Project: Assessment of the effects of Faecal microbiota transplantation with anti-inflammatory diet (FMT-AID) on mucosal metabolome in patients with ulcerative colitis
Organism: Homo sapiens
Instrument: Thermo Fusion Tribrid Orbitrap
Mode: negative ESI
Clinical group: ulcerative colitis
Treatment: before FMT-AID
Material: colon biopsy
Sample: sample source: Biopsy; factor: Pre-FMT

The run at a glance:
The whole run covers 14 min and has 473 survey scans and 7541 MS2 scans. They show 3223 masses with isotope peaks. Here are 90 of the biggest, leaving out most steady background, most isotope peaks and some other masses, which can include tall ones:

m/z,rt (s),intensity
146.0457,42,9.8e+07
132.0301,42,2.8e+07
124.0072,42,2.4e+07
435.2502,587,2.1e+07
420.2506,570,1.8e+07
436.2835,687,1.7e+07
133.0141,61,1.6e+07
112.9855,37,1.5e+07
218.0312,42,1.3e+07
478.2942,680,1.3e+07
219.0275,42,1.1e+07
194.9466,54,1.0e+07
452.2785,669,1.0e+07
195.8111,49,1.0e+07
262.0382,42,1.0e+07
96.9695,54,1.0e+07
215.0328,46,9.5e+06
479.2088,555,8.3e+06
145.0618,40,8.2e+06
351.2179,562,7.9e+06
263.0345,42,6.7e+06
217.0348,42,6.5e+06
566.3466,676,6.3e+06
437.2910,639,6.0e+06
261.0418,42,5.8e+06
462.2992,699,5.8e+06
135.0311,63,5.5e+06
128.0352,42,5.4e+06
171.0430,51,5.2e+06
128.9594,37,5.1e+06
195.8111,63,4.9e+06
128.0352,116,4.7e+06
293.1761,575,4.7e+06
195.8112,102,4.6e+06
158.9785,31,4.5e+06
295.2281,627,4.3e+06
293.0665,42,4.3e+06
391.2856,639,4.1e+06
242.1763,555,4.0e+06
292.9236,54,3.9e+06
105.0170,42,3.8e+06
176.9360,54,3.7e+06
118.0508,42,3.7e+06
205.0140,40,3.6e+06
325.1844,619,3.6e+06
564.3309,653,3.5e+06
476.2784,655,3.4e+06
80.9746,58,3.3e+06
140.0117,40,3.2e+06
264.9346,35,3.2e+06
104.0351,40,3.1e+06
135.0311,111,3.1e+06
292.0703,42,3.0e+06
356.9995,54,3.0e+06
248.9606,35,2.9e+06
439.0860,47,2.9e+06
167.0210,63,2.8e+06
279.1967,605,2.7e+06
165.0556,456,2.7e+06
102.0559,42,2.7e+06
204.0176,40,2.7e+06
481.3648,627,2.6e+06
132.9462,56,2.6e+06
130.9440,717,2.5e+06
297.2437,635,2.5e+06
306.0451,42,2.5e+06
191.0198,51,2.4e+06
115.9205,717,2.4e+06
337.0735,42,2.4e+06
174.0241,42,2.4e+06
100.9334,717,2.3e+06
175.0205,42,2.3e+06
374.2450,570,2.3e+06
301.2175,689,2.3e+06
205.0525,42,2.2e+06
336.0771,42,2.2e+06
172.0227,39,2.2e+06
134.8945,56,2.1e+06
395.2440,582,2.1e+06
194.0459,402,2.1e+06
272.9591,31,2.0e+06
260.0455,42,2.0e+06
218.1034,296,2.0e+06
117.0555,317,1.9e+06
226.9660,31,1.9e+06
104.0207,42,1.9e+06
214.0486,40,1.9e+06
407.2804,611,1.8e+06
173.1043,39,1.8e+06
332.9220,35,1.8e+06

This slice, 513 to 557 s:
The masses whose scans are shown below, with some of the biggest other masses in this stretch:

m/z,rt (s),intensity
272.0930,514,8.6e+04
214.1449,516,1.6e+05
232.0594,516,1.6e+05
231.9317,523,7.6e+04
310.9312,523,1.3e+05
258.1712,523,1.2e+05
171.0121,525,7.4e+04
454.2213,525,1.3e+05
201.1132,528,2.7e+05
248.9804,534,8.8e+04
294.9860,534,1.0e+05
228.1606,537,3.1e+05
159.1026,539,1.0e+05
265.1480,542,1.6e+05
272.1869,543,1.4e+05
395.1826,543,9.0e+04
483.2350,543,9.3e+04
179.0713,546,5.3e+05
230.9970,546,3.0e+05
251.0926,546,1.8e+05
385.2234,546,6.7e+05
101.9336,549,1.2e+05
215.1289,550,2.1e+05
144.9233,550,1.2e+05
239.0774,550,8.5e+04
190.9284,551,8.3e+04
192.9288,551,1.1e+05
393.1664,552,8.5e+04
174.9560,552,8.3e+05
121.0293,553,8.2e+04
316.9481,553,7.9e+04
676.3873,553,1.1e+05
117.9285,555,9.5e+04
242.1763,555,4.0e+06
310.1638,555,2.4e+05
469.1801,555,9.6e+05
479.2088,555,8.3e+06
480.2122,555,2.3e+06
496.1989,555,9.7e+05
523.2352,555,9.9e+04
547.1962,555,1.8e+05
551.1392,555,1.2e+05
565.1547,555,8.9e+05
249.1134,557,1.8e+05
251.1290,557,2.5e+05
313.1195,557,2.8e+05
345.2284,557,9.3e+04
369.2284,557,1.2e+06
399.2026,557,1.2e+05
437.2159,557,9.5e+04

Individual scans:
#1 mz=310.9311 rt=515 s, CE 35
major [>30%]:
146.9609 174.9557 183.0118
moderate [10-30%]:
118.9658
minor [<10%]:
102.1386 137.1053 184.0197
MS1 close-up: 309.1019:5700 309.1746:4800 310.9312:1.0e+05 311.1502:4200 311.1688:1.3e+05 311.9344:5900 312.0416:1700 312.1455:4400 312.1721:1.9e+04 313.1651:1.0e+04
Likely inorganic or metal-containing ion. The spectrum may be mixed.

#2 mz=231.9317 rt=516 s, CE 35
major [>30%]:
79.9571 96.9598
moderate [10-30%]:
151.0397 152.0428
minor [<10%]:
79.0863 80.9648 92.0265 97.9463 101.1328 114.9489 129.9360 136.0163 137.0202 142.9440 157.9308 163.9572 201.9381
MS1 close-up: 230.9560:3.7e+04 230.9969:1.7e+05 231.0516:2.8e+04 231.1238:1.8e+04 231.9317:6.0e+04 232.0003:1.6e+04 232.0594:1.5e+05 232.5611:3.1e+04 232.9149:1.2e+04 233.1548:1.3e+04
Likely inorganic or metal-containing ion. This scan alone may not settle the call. The spectrum may be mixed.

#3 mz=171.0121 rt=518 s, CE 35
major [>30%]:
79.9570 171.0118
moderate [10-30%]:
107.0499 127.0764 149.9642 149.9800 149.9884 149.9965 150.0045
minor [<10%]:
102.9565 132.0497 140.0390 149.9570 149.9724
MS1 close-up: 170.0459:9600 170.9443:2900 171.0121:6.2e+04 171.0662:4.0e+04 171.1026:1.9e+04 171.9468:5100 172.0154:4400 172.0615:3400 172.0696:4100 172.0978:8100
Likely formula C7H8O3S ([M-H]-, ion C7H7O3S-). Class: Benzene and substituted derivatives.
Chance of each structure for C7H8O3S [M-H]-: 15% p-Toluenesulfonic acid, Cc1ccc(S(=O)(=O)O)cc1; 15% 2-Methylbenzenesulfonic acid, Cc1ccccc1S(=O)(=O)O; 4% 3-methylbenzenesulfonic acid, Cc1cccc(S(=O)(=O)O)c1; 66% none of these

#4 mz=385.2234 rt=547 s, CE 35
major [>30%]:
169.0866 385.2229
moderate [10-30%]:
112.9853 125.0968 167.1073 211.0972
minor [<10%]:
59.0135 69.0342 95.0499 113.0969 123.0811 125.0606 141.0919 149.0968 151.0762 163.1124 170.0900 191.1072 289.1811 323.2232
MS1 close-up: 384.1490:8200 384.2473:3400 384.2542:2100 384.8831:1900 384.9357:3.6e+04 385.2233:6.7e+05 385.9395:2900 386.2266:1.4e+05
Assigned ions: 211.0972 C11H15O4-, 169.0866 C9H13O3-, 167.1073 C10H15O2-, 125.0968 C8H13O-. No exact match. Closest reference: TXB2, CCCCCC(O)C=CC1OC(O)CC(O)C1CC=CCCCC(=O)O ([M-H]- 369.2283), shifted by +15.9949 (+O). That gives C20H34O7 ([M-H]-). Most simply an extra oxygen (hydroxylated or oxidized form), position undetermined. Treat the relationship as a lead only.

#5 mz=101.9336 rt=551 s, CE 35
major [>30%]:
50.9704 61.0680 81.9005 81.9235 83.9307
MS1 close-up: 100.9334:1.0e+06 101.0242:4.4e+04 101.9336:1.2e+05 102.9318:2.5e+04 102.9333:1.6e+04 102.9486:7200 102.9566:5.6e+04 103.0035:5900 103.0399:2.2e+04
Likely inorganic or metal-containing ion.

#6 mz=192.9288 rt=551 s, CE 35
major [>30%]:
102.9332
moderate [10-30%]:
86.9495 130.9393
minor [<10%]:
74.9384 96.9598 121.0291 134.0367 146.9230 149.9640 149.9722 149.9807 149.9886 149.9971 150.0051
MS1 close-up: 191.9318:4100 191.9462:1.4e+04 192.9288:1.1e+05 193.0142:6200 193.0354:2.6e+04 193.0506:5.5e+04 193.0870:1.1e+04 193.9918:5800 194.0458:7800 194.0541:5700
Likely inorganic or metal-containing ion.

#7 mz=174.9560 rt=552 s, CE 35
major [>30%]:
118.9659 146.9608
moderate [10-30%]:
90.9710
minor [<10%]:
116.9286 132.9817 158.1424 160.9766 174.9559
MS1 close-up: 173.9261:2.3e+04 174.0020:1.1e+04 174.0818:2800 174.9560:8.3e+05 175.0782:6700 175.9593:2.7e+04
Likely calcium adduct ion: CaC3H3O6-.

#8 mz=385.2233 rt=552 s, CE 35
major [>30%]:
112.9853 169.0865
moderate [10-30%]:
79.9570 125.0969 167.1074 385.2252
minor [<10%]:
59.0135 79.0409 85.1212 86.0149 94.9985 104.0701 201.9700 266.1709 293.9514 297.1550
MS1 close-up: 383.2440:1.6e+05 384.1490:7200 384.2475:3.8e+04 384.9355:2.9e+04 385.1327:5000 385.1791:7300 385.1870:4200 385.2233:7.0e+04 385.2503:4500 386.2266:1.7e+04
Ion formula probably C20H33O7-. This scan alone may not settle the call. Much of the strong signal is not assigned to this ion.

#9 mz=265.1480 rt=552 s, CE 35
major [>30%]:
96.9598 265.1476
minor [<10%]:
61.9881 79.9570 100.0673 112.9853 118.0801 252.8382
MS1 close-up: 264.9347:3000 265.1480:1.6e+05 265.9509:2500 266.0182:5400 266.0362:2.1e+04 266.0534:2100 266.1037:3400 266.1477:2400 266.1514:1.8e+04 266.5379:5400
[M-H]- of C12H26O4S; probably Dodecyl sulfate, CCCCCCCCCCCCOS(=O)(=O)O or a near isomer.

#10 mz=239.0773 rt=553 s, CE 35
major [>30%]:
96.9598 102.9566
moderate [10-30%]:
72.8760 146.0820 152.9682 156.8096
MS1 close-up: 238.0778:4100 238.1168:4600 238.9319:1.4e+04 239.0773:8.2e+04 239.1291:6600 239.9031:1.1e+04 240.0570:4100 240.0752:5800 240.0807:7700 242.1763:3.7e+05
The ion is C8H15O8-. This scan alone may not settle the call. Much of the strong signal is not assigned to this ion.

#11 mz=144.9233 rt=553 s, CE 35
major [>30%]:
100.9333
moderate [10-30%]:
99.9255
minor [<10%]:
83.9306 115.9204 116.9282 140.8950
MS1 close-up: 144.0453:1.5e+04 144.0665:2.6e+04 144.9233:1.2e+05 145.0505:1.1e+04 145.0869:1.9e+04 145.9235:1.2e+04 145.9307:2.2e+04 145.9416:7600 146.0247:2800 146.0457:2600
Likely inorganic or metal-containing ion.

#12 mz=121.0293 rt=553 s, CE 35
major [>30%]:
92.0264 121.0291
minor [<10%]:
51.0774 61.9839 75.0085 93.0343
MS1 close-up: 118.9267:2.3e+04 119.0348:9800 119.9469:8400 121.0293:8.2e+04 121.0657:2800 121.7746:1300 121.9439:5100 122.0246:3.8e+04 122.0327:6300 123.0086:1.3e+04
[M-H]- of C7H6O2; a weak lead is 4-hydroxybenzaldehyde, O=Cc1ccc(O)cc1 or something close to it.
Chance of each structure for C7H6O2 [M-H]-: 49% 4-hydroxybenzaldehyde, O=Cc1ccc(O)cc1; 18% 3-Hydroxybenzaldehyde, O=Cc1cccc(O)c1; 4% 3-(hydroxymethylidene)cyclopenta-1,4-diene-1-carbaldehyde, O=CC1=CC(=CO)C=C1; 29% none of these

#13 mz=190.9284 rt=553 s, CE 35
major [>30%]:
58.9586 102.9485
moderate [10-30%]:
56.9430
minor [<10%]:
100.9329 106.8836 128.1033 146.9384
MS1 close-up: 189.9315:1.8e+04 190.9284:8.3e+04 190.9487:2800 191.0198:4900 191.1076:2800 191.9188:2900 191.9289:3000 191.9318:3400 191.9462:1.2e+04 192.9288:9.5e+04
Likely inorganic or metal-containing ion.

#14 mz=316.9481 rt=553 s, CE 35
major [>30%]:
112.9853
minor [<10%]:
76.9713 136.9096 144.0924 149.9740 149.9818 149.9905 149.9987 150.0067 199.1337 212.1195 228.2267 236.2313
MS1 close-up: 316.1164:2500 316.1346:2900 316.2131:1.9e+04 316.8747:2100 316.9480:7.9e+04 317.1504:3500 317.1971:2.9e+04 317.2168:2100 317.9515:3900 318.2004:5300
Likely inorganic or metal-containing ion.

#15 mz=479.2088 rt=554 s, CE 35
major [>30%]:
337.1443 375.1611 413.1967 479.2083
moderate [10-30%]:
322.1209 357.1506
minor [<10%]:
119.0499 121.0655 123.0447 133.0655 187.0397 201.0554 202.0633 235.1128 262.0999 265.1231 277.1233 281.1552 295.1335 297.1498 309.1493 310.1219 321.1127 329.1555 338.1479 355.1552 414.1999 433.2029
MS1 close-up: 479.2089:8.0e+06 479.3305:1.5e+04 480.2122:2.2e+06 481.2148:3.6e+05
Fragments: 375.1611 C21H24FO5-, 337.1443 C18H22FO5-. [M+HCOO]- of C24H31FO6; probably Triamcinolone acetonide, CC1(C)OC2CC3C4CCC5=CC(=O)C=CC5(C)C4(F)C(O)CC3(C)C2(C(=O)CO)O1 or a near isomer.
Chance of each structure for C24H31FO6 [M+HCOO]-: 49% Triamcinolone acetonide, CC1(C)OC2CC3C4CCC5=CC(=O)C=CC5(C)C4(F)C(O)CC3(C)C2(C(=O)CO)O1; 5% CC1(C)OC2CC3C4CCC56C=CC(=O)C5C6(C)C4(F)C(O)CC3(C)C2(C(=O)CO)O1; 46% none of these

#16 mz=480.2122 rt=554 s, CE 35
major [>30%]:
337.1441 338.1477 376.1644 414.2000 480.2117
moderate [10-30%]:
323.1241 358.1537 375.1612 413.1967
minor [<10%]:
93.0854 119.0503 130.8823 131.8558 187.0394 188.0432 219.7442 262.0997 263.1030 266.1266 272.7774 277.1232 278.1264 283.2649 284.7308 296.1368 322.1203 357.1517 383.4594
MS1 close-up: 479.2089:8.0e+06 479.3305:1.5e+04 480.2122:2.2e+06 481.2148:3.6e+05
The ion is C25H32FO8-. What was isolated is the M+1 isotope of that ion.

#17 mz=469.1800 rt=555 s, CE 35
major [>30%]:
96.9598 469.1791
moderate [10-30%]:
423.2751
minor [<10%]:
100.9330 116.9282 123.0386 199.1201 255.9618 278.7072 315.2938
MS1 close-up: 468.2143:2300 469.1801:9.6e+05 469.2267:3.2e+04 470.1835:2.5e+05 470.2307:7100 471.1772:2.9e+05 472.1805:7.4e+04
Elutes with scan 15, and together they fit one molecule, C24H31FO6, as [M+HCOO]- there and [M+Cl]- here. Going by this scan only: Tentative formulas, best first: C25H29N2O5S- 0.09.

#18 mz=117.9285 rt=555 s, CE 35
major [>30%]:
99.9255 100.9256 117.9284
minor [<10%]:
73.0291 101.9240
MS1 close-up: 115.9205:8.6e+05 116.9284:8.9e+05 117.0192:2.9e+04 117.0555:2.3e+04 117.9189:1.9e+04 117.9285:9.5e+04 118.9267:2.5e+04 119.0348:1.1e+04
Likely inorganic or metal-containing ion.

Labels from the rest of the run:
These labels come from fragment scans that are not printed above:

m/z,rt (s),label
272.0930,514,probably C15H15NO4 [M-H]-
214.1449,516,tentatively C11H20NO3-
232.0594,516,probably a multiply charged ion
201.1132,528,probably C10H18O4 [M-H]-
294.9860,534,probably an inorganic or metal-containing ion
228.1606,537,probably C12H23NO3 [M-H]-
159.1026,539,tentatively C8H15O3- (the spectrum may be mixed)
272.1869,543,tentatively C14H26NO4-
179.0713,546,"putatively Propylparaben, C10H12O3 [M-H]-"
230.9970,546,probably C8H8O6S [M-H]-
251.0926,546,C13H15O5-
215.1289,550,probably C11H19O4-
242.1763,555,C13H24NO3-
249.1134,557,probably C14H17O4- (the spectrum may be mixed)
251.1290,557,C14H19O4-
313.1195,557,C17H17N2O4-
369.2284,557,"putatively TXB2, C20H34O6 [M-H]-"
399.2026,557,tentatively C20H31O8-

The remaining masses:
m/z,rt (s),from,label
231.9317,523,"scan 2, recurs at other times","probably an inorganic or metal-containing ion (perhaps background, or a peak's tail)"
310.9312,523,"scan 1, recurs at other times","probably an inorganic or metal-containing ion (perhaps background, or a peak's tail)"
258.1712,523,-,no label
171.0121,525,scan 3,probably C7H8O3S [M-H]-
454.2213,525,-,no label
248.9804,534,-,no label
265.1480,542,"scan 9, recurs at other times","likely Dodecyl sulfate or an isomer, C12H26O4S [M-H]-, usually a lab contaminant (perhaps background, or a peak's tail)"
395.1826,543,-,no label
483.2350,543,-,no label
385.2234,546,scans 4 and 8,probably C20H34O7 [M-H]-
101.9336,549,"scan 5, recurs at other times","probably an inorganic or metal-containing ion (perhaps background, or a peak's tail)"
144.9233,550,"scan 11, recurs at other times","probably an inorganic or metal-containing ion (perhaps background, or a peak's tail)"
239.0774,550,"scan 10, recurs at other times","probably C8H15O8- (the spectrum may be mixed) (perhaps background, or a peak's tail)"
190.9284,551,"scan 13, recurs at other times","probably an inorganic or metal-containing ion (perhaps background, or a peak's tail)"
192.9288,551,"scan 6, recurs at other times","probably an inorganic or metal-containing ion (perhaps background, or a peak's tail)"
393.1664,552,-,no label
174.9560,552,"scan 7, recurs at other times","probably a calcium adduct ion (perhaps background, or a peak's tail)"
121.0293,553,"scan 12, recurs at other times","tentatively 4-hydroxybenzaldehyde or an isomer, C7H6O2 [M-H]- (perhaps background, or a peak's tail)"
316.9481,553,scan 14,probably an inorganic or metal-containing ion
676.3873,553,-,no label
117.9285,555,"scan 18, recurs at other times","probably an inorganic or metal-containing ion (perhaps background, or a peak's tail)"
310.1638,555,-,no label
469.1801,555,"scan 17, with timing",probably [M+Cl]- of the molecule that gives 479.2088 (likely Triamcinolone acetonide or an isomer)
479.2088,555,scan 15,"likely Triamcinolone acetonide or an isomer, C24H31FO6 [M+HCOO]-"
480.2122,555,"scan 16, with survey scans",probably an isotope peak of 479.2088
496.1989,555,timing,probably [M+NO3]- of the molecule that gives 479.2088 (likely Triamcinolone acetonide or an isomer)
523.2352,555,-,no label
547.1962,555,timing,probably [M+HCOO+HCOONa]- of the molecule that gives 479.2088 (likely Triamcinolone acetonide or an isomer)
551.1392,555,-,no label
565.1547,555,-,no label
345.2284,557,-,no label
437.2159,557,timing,probably [M-H+HCOONa]- of the molecule that gives 369.2284 (putatively TXB2)

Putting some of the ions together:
- At 555 s, 4 masses probably come from one molecule, likely Triamcinolone acetonide or an isomer (C24H31FO6): 479.2088 [M+HCOO]-, 469.1801 [M+Cl]-, 496.1989 [M+NO3]- and 547.1962 [M+HCOO+HCOONa]-.
- At 557 s, 2 masses probably come from one molecule, putatively TXB2 (C20H34O6): 369.2284 [M-H]- and 437.2159 [M-H+HCOONa]-.